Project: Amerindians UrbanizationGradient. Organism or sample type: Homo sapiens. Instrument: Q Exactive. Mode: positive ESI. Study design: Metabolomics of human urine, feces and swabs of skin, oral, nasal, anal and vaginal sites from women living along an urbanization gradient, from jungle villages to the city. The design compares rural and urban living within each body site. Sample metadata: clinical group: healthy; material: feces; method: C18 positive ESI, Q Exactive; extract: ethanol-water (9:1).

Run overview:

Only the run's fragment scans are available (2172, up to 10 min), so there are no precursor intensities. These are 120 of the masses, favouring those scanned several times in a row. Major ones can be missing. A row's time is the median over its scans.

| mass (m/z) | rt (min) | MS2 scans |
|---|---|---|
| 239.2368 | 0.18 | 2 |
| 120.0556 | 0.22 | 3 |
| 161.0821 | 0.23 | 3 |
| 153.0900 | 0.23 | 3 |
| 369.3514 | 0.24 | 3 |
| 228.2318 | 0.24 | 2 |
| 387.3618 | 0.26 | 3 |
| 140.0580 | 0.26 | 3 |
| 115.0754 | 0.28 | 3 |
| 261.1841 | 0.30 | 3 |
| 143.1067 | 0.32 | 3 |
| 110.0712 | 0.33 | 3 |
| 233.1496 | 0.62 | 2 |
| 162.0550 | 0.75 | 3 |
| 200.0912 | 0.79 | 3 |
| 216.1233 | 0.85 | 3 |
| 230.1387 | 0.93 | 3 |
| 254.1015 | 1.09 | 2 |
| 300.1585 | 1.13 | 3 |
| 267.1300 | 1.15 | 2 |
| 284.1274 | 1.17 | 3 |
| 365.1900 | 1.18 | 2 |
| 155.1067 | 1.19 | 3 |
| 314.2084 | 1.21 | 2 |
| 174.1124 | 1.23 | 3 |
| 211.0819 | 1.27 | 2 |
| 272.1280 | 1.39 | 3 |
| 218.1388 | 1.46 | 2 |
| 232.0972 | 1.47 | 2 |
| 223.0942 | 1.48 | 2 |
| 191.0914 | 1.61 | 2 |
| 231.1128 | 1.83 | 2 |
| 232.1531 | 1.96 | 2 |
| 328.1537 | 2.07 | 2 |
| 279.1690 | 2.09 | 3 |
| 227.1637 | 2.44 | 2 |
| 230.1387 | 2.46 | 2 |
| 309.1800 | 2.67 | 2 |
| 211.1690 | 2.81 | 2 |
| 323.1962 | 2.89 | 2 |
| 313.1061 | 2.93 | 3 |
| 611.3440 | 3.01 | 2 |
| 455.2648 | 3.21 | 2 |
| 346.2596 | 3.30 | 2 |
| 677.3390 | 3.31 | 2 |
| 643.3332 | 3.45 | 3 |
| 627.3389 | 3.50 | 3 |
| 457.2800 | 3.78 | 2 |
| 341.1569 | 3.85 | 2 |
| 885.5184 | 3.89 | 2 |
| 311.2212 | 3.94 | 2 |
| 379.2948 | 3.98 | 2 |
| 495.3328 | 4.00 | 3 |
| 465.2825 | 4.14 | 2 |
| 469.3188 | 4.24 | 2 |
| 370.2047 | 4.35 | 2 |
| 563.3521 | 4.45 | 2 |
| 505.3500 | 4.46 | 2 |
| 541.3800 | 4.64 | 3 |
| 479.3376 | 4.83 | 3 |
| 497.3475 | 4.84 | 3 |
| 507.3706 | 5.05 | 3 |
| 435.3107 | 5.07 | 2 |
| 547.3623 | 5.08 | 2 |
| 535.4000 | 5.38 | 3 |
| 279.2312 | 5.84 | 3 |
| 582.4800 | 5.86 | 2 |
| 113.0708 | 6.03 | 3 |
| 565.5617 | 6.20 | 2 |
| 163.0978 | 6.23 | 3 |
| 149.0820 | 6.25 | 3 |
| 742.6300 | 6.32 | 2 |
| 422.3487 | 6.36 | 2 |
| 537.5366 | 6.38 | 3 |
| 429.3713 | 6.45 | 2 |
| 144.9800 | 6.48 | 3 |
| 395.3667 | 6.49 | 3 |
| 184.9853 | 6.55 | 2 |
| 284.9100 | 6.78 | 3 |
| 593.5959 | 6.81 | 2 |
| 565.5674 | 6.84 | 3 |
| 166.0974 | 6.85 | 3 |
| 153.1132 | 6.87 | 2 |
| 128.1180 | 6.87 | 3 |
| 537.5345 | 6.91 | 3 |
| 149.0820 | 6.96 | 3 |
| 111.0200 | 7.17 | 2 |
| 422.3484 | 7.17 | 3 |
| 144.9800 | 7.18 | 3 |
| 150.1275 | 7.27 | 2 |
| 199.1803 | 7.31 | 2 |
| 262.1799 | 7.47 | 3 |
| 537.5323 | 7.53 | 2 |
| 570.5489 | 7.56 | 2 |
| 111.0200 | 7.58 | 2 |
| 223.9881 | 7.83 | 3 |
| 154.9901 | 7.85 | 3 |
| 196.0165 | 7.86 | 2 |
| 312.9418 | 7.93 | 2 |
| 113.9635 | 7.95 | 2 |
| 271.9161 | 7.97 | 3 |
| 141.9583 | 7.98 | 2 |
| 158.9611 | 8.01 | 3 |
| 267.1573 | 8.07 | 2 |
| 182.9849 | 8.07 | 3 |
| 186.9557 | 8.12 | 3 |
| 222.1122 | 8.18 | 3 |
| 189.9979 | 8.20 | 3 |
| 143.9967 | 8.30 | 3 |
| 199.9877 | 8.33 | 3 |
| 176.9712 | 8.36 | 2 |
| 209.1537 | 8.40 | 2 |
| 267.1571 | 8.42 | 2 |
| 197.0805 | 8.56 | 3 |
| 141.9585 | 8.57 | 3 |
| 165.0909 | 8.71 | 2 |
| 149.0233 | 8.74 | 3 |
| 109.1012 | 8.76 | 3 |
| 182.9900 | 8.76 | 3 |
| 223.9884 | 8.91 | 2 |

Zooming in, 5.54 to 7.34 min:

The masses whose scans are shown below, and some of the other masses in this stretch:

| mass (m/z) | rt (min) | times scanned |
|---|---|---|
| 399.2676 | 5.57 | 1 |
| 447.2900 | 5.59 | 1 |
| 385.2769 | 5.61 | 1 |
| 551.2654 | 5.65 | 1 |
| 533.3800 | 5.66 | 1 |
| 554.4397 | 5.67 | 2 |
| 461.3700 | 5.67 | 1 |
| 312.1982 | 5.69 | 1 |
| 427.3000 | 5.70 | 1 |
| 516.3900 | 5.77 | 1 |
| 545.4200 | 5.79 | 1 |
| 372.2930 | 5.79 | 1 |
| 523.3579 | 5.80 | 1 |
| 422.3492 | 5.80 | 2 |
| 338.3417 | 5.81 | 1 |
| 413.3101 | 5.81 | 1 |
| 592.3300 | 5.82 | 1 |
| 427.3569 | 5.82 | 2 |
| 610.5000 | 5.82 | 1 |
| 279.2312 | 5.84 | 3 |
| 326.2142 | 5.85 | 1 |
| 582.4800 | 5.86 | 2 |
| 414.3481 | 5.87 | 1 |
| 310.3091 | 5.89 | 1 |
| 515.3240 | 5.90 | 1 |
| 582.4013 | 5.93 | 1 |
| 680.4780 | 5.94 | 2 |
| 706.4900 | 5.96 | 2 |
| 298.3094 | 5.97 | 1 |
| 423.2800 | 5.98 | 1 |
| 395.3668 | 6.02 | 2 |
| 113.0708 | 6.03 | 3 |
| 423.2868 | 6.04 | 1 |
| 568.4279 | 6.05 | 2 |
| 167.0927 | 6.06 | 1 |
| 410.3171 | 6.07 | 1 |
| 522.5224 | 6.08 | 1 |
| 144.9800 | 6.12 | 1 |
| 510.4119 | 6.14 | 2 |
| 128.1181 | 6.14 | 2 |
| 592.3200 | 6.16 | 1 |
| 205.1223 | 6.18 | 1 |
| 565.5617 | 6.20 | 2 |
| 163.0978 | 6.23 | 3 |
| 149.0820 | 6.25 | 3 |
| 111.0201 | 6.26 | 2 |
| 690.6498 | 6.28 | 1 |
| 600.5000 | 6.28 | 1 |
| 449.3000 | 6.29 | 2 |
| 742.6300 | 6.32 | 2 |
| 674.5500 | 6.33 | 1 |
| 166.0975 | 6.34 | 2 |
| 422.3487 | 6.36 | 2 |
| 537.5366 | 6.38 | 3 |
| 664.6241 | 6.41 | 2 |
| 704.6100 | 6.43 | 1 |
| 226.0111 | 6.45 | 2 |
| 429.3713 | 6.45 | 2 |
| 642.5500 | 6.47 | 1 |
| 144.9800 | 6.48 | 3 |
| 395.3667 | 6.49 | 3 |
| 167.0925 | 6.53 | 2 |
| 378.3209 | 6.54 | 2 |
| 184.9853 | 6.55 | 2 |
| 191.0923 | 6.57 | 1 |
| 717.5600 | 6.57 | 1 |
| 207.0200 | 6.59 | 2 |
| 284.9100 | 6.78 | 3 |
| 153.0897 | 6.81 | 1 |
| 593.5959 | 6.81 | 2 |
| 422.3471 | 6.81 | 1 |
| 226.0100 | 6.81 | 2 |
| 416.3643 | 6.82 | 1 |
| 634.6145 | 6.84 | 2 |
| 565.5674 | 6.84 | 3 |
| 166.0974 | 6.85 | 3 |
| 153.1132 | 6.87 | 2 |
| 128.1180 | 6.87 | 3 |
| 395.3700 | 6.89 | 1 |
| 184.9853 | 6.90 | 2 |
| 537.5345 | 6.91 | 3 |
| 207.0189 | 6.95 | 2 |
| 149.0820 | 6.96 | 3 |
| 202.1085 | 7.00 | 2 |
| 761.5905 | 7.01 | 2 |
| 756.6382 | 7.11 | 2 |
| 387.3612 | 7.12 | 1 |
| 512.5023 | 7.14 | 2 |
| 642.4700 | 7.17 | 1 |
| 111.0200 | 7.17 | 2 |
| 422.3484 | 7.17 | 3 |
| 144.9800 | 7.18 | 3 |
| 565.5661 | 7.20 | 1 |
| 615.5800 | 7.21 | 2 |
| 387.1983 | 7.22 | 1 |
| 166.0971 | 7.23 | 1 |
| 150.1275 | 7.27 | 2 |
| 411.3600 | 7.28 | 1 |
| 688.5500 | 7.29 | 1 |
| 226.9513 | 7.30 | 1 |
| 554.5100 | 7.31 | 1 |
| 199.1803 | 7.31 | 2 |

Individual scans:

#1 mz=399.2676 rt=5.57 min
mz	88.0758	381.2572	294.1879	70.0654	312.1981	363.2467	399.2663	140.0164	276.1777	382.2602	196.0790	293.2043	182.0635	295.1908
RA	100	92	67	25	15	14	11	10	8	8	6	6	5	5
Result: Tentative composition C21H39N2O3S+.
Peak formulas, by exact mass: 70.0654 C4H8N+; 88.0758 C4H10NO+; 140.0164 C6H6NOS+; 182.0635 C9H12NOS+; 196.0790 C10H14NOS+; 293.2043 C17H29N2S+; 294.1879 C17H28NOS+; 312.1981 C17H30NO2S+ loss of C4H9NO; 363.2467 C21H35N2OS+ loss of 2 H2O; 381.2572 C21H37N2O2S+ loss of H2O; 399.2663 C21H39N2O3S+ precursor

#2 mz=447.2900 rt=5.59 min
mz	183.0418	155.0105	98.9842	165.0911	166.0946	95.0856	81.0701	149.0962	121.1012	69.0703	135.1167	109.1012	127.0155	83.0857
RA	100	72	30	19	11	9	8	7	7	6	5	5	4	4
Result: Small ions: 149.0962 C10H13O+, 135.1167 C10H15+, 121.1012 C9H13+, 95.0856 C7H11+, 81.0701 C6H9+, 69.0703 C5H9+.

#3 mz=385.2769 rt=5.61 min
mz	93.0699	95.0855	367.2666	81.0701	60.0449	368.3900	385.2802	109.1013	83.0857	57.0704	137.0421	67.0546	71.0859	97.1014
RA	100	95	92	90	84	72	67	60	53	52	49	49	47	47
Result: Neutral losses: H2O to 367.2666. Small ions: 109.1013 C8H13+, 97.1014 C7H13+, 95.0855 C7H11+, 93.0699 C7H9+, 83.0857 C6H11+, 81.0701 C6H9+, 71.0859 C5H11+, 67.0546 C5H7+, 60.0449 C2H6NO+, 57.0704 C4H9+.

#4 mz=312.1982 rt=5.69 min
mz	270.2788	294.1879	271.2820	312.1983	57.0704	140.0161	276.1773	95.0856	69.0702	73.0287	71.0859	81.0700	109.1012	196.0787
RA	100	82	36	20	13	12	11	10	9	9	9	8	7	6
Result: Neutral losses: H2O to 294.1879, 2 H2O to 276.1773. Small ions: 109.1012 C8H13+, 95.0856 C7H11+, 81.0700 C6H9+, 73.0287 C3H5O2+, 71.0859 C5H11+, 69.0702 C5H9+, 57.0704 C4H9+.

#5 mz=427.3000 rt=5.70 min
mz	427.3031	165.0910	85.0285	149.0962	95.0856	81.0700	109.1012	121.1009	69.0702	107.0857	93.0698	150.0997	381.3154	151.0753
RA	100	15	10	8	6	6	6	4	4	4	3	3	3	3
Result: Small ions: 149.0962 C10H13O+, 121.1009 C9H13+, 109.1012 C8H13+, 107.0857 C8H11+, 95.0856 C7H11+, 93.0698 C7H9+, 85.0285 C4H5O2+, 81.0700 C6H9+, 69.0702 C5H9+.

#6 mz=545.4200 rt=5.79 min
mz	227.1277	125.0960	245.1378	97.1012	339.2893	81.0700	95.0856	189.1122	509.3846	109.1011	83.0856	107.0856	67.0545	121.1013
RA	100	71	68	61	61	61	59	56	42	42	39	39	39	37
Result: Ion formula C34H57O5+; adduct and structure open.
Peak formulas, by exact mass: 67.0545 C5H7+; 81.0700 C6H9+; 83.0856 C6H11+; 95.0856 C7H11+; 97.1012 C7H13+; 107.0856 C8H11+; 109.1011 C8H13+; 121.1013 C9H13+; 125.0960 C8H13O+; 189.1122 C9H17O4+; 227.1277 C12H19O4+; 245.1378 C12H21O5+; 339.2893 C21H39O3+

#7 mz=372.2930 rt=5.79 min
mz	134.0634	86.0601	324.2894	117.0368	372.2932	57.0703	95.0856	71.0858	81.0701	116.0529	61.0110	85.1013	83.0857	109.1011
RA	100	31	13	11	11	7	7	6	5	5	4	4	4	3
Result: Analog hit: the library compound | CCCCCCCCCCCCCCCC(=O)NCCCCC(=O)O | [M+H]+ | delta +15.9772 | +S -O. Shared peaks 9, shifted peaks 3. Ion C21H42NO2S+, neutral C21H41NO2S. The scaffold is a hypothesis.
Peak formulas, by exact mass: 57.0703 C4H9+; 71.0858 C5H11+; 81.0701 C6H9+; 83.0857 C6H11+; 85.1013 C6H13+; 86.0601 C4H8NO+; 95.0856 C7H11+; 109.1011 C8H13+; 116.0529 C5H10NS+; 117.0368 C5H9OS+; 134.0634 C5H12NOS+; 372.2932 C21H42NO2S+ precursor

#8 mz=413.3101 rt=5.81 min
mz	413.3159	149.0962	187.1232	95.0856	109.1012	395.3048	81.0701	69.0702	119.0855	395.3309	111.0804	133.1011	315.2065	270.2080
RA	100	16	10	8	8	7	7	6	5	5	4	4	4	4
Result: Small ions: 149.0962 C10H13O+, 133.1011 C10H13+, 119.0855 C9H11+, 111.0804 C7H11O+, 109.1012 C8H13+, 95.0856 C7H11+, 81.0701 C6H9+, 69.0702 C5H9+.

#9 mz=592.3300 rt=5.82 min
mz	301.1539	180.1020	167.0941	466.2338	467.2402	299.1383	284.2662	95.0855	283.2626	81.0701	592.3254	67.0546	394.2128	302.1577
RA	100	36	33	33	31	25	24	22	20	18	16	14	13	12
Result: Small ions: 95.0855 C7H11+, 81.0701 C6H9+, 67.0546 C5H7+.

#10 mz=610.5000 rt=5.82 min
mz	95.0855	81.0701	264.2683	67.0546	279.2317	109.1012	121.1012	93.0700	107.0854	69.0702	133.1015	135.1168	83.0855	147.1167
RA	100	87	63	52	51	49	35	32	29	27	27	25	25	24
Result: Ion formula C36H68NO6+; adduct and structure open.
Peak formulas, by exact mass: 67.0546 C5H7+; 69.0702 C5H9+; 81.0701 C6H9+; 83.0855 C6H11+; 93.0700 C7H9+; 95.0855 C7H11+; 107.0854 C8H11+; 109.1012 C8H13+; 121.1012 C9H13+; 133.1015 C10H13+; 135.1168 C10H15+; 147.1167 C11H15+; 264.2683 C18H34N+; 279.2317 C18H31O2+

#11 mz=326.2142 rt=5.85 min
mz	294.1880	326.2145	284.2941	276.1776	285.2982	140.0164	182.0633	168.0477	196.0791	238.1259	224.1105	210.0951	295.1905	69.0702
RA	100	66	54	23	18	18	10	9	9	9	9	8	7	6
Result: Likely formula C18H31NO2S ([M+H]+, ion C18H32NO2S+).
Peak formulas, by exact mass: 69.0702 C5H9+; 140.0164 C6H6NOS+; 168.0477 C8H10NOS+; 182.0633 C9H12NOS+; 196.0791 C10H14NOS+; 210.0951 C11H16NOS+; 224.1105 C12H18NOS+; 238.1259 C13H20NOS+ loss of C5H12O; 276.1776 C17H26NS+; 294.1880 C17H28NOS+ loss of CH4O; 326.2145 C18H32NO2S+ precursor

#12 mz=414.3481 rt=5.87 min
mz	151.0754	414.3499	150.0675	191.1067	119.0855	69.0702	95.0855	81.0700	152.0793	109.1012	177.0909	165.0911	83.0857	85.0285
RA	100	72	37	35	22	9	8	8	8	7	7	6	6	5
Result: Formula candidates: C24H49NO2P+ 0.14. Small ions: 119.0855 C9H11+, 109.1012 C8H13+, 95.0855 C7H11+, 85.0285 C4H5O2+, 83.0857 C6H11+, 81.0700 C6H9+, 69.0702 C5H9+.

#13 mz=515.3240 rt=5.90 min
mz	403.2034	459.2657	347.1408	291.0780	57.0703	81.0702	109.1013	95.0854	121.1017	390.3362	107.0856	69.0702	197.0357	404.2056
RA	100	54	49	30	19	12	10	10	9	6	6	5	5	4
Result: Small ions: 121.1017 C9H13+, 109.1013 C8H13+, 107.0856 C8H11+, 95.0854 C7H11+, 81.0702 C6H9+, 69.0702 C5H9+, 57.0703 C4H9+.

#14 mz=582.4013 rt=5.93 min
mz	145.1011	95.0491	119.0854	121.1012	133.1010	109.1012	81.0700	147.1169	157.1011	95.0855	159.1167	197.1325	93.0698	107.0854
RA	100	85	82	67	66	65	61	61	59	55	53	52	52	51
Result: Likely formula C32H52O8 ([M+NH4]+, ion C32H56NO8+).
Peak formulas, by exact mass: 81.0700 C6H9+; 93.0698 C7H9+; 95.0491 C6H7O+; 95.0855 C7H11+; 107.0854 C8H11+; 109.1012 C8H13+; 119.0854 C9H11+; 121.1012 C9H13+; 133.1010 C10H13+; 145.1011 C11H13+; 147.1169 C11H15+; 157.1011 C12H13+; 159.1167 C12H15+; 197.1325 C15H17+

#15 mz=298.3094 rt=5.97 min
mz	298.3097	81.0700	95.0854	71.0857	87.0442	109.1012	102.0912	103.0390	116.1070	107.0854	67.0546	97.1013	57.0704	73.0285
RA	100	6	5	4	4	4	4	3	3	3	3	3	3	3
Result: Tentative composition C19H40NO+.
Peak formulas, by exact mass: 57.0704 C4H9+; 67.0546 C5H7+; 71.0857 C5H11+; 81.0700 C6H9+; 95.0854 C7H11+; 97.1013 C7H13+; 102.0912 C5H12NO+; 107.0854 C8H11+; 109.1012 C8H13+; 116.1070 C6H14NO+; 298.3097 C19H40NO+ precursor

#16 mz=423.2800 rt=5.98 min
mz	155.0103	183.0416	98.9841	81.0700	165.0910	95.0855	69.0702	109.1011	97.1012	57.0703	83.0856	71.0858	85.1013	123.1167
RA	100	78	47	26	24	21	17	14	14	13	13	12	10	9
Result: Small ions: 123.1167 C9H15+, 109.1011 C8H13+, 97.1012 C7H13+, 95.0855 C7H11+, 85.1013 C6H13+, 83.0856 C6H11+, 81.0700 C6H9+, 71.0858 C5H11+, 69.0702 C5H9+, 57.0703 C4H9+.

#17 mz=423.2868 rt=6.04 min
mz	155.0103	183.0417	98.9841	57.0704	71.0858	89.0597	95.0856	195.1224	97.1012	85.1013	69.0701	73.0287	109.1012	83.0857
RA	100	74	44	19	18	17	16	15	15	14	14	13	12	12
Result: Likely formula C21H43O6P ([M+H]+, ion C21H44O6P+).
Peak formulas, by exact mass: 57.0704 C4H9+; 69.0701 C5H9+; 71.0858 C5H11+; 73.0287 C3H5O2+; 83.0857 C6H11+; 85.1013 C6H13+; 95.0856 C7H11+; 97.1012 C7H13+; 98.9841 H4O4P+; 109.1012 C8H13+; 155.0103 C3H8O5P+; 183.0417 C5H12O5P+

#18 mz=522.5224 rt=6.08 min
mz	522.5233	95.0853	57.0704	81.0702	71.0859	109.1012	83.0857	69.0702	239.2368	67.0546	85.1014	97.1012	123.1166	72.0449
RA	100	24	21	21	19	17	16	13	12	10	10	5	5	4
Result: Likely formula C34H67NO2 ([M+H]+, ion C34H68NO2+).
Peak formulas, by exact mass: 57.0704 C4H9+; 67.0546 C5H7+; 69.0702 C5H9+; 71.0859 C5H11+; 72.0449 C3H6NO+; 81.0702 C6H9+; 83.0857 C6H11+; 85.1014 C6H13+; 95.0853 C7H11+; 97.1012 C7H13+; 109.1012 C8H13+; 123.1166 C9H15+; 239.2368 C16H31O+; 522.5233 C34H68NO2+ precursor

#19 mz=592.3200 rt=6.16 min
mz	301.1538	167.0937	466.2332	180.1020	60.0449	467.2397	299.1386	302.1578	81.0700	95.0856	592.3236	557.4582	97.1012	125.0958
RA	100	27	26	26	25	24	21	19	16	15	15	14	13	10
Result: Small ions: 97.1012 C7H13+, 95.0856 C7H11+, 81.0700 C6H9+, 60.0449 C2H6NO+.

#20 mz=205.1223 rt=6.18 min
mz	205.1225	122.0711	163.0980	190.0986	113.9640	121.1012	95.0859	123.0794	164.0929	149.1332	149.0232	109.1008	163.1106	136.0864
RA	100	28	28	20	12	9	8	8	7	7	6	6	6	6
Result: Ion formula C13H17O2+; adduct and structure open. A better scan would help confirm this.

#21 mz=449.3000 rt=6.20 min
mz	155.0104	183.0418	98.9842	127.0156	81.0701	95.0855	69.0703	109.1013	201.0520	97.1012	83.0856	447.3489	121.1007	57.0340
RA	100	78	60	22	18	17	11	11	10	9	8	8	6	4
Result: Tentatively the lipid LPA O-20:2 (C23H45O6P, [M+H]+).
Peak formulas, by exact mass: 57.0340 C3H5O+; 69.0703 C5H9+; 81.0701 C6H9+; 83.0856 C6H11+; 95.0855 C7H11+; 97.1012 C7H13+; 98.9842 H4O4P+; 109.1013 C8H13+; 121.1007 C9H13+; 127.0156 C2H8O4P+; 155.0104 C3H8O5P+; 183.0418 C5H12O5P+; 201.0520 C5H14O6P+

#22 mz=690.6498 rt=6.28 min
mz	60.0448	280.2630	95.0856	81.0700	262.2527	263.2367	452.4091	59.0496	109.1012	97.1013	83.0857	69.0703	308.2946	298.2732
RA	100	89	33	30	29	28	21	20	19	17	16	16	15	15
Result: Formula candidates: C43H84N3O3+ 0.14. Small ions: 109.1012 C8H13+, 97.1013 C7H13+, 95.0856 C7H11+, 83.0857 C6H11+, 81.0700 C6H9+, 69.0703 C5H9+, 60.0448 C2H6NO+, 59.0496 C3H7O+.

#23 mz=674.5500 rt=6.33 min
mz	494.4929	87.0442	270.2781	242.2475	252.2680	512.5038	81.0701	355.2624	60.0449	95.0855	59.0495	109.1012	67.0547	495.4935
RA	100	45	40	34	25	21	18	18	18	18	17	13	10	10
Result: Formula candidates: C45H72NO3+ 0.66; C38H77NO6P+ 0.15. Under C45H72NO3+: assigned ions: 494.4929 C32H64NO2+, 355.2624 C24H35O2+, 270.2781 C17H36NO+, 252.2680 C17H34N+, 242.2475 C15H32NO+, 109.1012 C8H13+, 95.0855 C7H11+, 87.0442 C4H7O2+, 81.0701 C6H9+, 67.0547 C5H7+, 59.0495 C3H7O+.

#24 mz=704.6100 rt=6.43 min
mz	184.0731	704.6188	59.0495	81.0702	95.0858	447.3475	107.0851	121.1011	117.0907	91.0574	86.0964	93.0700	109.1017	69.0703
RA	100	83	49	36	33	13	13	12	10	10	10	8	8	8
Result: Small ions: 121.1011 C9H13+, 109.1017 C8H13+, 107.0851 C8H11+, 95.0858 C7H11+, 93.0700 C7H9+, 86.0964 C5H12N+, 81.0702 C6H9+, 69.0703 C5H9+, 59.0495 C3H7O+.

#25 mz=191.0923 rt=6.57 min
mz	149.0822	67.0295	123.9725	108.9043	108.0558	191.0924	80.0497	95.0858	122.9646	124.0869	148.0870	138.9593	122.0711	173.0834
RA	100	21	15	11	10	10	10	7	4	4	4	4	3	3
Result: Likely formula C9H10N4O ([M+H]+, ion C9H11N4O+).
Peak formulas, by exact mass: 67.0295 C3H3N2+; 80.0497 C5H6N+; 95.0858 C7H11+ loss of C2N4O; 108.0558 C5H6N3+ loss of C4H5NO; 149.0822 C7H9N4+ loss of C2H2O; 191.0924 C9H11N4O+ precursor

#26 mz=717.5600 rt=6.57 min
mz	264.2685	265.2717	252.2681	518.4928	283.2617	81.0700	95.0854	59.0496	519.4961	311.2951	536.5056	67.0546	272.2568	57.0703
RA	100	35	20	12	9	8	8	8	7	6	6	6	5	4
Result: Small ions: 95.0854 C7H11+, 81.0700 C6H9+, 67.0546 C5H7+, 59.0496 C3H7O+.

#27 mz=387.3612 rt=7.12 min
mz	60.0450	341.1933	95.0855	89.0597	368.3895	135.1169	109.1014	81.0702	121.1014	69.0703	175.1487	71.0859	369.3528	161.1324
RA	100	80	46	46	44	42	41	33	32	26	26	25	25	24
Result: Small ions: 161.1324 C12H17+, 135.1169 C10H15+, 121.1014 C9H13+, 109.1014 C8H13+, 95.0855 C7H11+, 89.0597 C4H9O2+, 81.0702 C6H9+, 71.0859 C5H11+, 69.0703 C5H9+, 60.0450 C2H6NO+. Often a marker: 89.0597 (polyethylene glycol unit); isomers are possible.

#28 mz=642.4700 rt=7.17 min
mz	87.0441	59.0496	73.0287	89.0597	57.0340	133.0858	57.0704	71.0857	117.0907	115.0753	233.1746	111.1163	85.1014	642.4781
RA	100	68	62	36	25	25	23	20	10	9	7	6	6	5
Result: Formula candidates: C32H69NO9P+ 0.35. Small ions: 133.0858 C6H13O3+, 115.0753 C6H11O2+, 111.1163 C8H15+, 89.0597 C4H9O2+, 87.0441 C4H7O2+, 85.1014 C6H13+, 73.0287 C3H5O2+, 71.0857 C5H11+, 59.0496 C3H7O+, 57.0704 C4H9+, 57.0340 C3H5O+. Often a marker: 133.0858 (polyethylene glycol unit), 89.0597 (polyethylene glycol unit); isomers are possible.

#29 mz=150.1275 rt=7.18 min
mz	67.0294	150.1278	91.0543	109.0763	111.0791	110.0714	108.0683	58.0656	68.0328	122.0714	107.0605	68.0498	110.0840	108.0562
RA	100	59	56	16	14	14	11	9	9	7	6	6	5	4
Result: Ion formula C10H16N+; adduct and structure open. Much of the strong signal is not assigned to this ion.

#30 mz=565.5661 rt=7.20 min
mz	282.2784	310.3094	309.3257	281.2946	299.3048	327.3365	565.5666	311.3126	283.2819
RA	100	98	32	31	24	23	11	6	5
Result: Likely N-[2-(hexadecanoylamino)ethyl]octadecanamide, CCCCCCCCCCCCCCCCCC(=O)NCCNC(=O)CCCCCCCCCCCCCCC or a close isomer (C36H72N2O2, [M+H]+).
Peak formulas, by exact mass: 281.2946 C18H37N2+; 282.2784 C18H36NO+; 299.3048 C18H39N2O+; 309.3257 C20H41N2+; 310.3094 C20H40NO+; 327.3365 C20H43N2O+; 565.5666 C36H73N2O2+ precursor

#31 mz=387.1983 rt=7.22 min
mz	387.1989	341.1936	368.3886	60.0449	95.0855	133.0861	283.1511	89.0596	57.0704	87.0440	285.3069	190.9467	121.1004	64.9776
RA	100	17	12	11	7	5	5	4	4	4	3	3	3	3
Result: Likely formula C17H32O8 ([M+Na]+, ion C17H32NaO8+). Another ion of the same compound would help confirm this.
Peak formulas, by exact mass: 57.0704 C4H9+; 87.0440 C4H7O2+; 89.0596 C4H9O2+; 95.0855 C7H11+; 121.1004 C9H13+; 133.0861 C6H13O3+; 283.1511 C13H24NaO5+; 341.1936 C16H30NaO6+ loss of CH2O2; 387.1989 C17H32NaO8+ precursor

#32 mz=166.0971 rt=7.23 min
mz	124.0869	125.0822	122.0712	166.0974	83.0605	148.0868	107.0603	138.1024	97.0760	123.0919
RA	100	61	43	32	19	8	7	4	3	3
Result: Likely formula C8H11N3O ([M+H]+, ion C8H12N3O+).
Candidates for C8H11N3O [M+H]+, with the chance of each: N-[(2-methylpyrimidin-4-yl)methyl]acetamide, CC(=O)NCc1ccnc(C)n1 5%; CC(=O)Cc1cnc(C)nc1N (in silico) 5%; Cc1ncc(CCC=O)c(N)n1 (in silico) 3%; something else 87%
Peak formulas, by exact mass: 83.0605 C4H7N2+ loss of C4H5NO; 107.0603 C6H7N2+ loss of C2H5NO; 122.0712 C6H8N3+ loss of C2H4O; 124.0869 C6H10N3+ loss of C2H2O; 148.0868 C8H10N3+ loss of H2O; 166.0974 C8H12N3O+ precursor

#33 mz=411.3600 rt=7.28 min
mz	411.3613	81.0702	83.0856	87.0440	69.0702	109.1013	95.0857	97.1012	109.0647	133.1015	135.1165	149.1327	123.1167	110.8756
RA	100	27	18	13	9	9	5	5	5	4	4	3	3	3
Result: Likely formula C29H46O ([M+H]+, ion C29H47O+).
Candidates, with the chance of each: Stigmasta-3,5-dien-7-one, CCC(CCC(C)C1CCC2C3C(=O)C=C4C=CCCC4(C)C3CCC12C)C(C)C as [M+H]+ 31%; CCC(CCC(C)C1CCC2C3C(=O)C=C4CC(O)CCC4(C)C3CCC12C)C(C)C as [M+H-H2O]+ 6%; Stigmasta-4,6-dien-3-one, CCC(CCC(C)C1CCC2C3C=CC4=CC(=O)CCC4(C)C3CCC12C)C(C)C as [M+H]+ 4%; something else 59%
Peak formulas, by exact mass: 69.0702 C5H9+; 81.0702 C6H9+; 83.0856 C6H11+; 95.0857 C7H11+; 97.1012 C7H13+; 109.0647 C7H9O+; 109.1013 C8H13+; 123.1167 C9H15+; 133.1015 C10H13+; 135.1165 C10H15+; 149.1327 C11H17+; 411.3613 C29H47O+ precursor

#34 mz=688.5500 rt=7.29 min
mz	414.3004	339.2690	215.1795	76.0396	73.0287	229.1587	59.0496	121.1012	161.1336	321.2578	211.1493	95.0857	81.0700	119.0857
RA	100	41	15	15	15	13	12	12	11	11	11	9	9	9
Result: Small ions: 121.1012 C9H13+, 119.0857 C9H11+, 95.0857 C7H11+, 81.0700 C6H9+, 76.0396 C2H6NO2+, 73.0287 C3H5O2+, 59.0496 C3H7O+.

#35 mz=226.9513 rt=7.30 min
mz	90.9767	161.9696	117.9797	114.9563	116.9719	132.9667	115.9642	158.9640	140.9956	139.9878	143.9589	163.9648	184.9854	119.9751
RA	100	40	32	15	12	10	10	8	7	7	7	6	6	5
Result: Likely salt cluster ion.

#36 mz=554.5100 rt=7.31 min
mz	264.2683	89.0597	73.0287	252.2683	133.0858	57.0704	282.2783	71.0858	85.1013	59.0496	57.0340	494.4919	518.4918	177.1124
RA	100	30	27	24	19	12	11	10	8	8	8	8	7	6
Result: Small ions: 133.0858 C6H13O3+, 89.0597 C4H9O2+, 85.1013 C6H13+, 73.0287 C3H5O2+, 71.0858 C5H11+, 59.0496 C3H7O+, 57.0704 C4H9+, 57.0340 C3H5O+. Often a marker: 133.0858 (polyethylene glycol unit), 89.0597 (polyethylene glycol unit); isomers are possible.

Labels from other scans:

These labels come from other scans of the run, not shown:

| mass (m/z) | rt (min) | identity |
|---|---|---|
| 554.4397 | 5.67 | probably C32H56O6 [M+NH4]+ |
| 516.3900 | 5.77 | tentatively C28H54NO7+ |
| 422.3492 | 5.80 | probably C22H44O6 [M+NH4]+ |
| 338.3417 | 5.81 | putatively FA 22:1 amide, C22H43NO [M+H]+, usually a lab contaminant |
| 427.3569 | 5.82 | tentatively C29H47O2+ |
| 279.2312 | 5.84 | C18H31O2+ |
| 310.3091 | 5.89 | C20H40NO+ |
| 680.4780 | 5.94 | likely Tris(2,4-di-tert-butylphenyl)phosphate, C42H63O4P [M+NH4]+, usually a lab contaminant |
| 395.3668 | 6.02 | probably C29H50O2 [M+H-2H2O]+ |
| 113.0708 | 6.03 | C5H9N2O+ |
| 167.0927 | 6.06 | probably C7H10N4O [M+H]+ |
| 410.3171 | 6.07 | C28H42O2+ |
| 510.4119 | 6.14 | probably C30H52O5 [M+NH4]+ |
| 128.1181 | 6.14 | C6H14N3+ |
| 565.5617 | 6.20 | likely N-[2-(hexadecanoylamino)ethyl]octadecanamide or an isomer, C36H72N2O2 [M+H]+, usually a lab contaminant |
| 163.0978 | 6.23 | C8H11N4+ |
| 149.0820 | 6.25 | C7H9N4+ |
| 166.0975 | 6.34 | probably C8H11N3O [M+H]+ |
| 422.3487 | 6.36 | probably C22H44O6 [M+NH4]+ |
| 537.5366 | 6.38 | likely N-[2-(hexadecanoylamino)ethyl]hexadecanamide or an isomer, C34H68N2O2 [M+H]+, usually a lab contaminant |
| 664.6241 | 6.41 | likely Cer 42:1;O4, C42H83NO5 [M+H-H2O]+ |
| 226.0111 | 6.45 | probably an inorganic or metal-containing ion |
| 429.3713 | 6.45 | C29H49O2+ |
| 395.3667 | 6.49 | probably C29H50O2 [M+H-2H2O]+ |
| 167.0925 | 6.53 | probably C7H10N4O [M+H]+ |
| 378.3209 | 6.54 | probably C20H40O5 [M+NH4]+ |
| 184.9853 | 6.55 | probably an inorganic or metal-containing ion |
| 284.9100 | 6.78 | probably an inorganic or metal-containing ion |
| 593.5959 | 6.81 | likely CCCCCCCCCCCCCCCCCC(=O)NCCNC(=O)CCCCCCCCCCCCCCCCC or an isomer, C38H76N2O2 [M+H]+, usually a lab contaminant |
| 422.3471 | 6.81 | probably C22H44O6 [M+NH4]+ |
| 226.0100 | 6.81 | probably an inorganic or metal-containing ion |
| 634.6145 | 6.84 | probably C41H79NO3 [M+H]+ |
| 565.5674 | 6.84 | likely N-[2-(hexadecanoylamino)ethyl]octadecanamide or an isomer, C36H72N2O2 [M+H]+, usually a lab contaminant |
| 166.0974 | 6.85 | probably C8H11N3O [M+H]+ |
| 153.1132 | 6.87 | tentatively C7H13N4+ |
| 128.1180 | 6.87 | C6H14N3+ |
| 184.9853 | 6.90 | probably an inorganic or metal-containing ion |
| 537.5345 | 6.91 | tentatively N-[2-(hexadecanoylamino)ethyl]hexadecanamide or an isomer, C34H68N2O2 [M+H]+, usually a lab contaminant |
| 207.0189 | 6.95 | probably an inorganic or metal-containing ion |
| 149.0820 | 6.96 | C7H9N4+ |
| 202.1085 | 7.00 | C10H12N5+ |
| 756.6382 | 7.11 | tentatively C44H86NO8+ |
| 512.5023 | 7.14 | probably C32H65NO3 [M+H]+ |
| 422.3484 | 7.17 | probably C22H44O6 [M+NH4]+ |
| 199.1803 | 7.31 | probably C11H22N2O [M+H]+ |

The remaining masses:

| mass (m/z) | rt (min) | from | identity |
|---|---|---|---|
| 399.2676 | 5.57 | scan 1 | tentatively C21H39N2O3S+ |
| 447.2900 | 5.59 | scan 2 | unassigned |
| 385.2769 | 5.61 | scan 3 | unassigned |
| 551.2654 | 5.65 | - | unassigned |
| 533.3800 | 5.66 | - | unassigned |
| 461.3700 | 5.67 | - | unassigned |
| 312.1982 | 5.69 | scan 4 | unassigned |
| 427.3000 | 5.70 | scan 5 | unassigned |
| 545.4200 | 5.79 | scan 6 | C34H57O5+ |
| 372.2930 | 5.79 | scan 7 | probably C21H41NO2S [M+H]+ |
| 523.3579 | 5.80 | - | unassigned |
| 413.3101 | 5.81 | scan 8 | unassigned |
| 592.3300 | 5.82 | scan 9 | unassigned |
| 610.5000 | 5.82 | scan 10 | C36H68NO6+ |
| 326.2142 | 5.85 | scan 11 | probably C18H31NO2S [M+H]+ |
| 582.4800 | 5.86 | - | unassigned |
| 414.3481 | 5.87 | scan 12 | unassigned |
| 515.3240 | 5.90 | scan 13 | unassigned |
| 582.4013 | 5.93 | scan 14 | probably C32H52O8 [M+NH4]+ |
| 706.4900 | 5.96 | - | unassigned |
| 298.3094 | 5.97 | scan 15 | tentatively C19H40NO+ |
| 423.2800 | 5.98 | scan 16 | unassigned |
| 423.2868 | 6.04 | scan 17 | probably C21H43O6P [M+H]+ |
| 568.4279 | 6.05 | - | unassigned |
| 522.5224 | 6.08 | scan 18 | probably C34H67NO2 [M+H]+ |
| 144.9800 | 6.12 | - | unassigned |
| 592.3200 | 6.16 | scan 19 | unassigned |
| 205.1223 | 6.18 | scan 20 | probably C13H17O2+ |
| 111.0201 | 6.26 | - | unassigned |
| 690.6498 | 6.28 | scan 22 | unassigned |
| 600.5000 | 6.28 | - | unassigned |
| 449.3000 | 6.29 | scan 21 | tentatively LPA O-20:2, C23H45O6P [M+H]+ |
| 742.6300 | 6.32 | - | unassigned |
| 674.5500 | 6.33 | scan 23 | unassigned |
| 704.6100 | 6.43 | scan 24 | unassigned |
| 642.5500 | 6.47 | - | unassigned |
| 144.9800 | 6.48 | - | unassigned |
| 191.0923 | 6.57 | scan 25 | probably C9H10N4O [M+H]+ |
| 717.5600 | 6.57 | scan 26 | unassigned |
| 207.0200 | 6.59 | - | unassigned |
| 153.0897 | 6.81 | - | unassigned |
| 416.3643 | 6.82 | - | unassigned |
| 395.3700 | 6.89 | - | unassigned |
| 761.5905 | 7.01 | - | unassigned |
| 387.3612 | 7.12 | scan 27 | unassigned |
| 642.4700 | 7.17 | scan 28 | unassigned |
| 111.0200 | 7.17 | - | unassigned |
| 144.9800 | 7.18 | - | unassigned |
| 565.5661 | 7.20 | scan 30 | likely N-[2-(hexadecanoylamino)ethyl]octadecanamide or an isomer, C36H72N2O2 [M+H]+, usually a lab contaminant |
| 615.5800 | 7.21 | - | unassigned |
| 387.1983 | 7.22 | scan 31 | probably C17H32O8 [M+Na]+ |
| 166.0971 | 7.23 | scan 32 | probably C8H11N3O [M+H]+ |
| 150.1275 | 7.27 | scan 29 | probably C10H16N+ (the spectrum may be mixed) |
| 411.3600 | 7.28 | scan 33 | probably C29H46O [M+H]+ |
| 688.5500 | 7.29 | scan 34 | unassigned |
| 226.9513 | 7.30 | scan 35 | probably a salt cluster ion |
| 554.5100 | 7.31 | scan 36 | unassigned |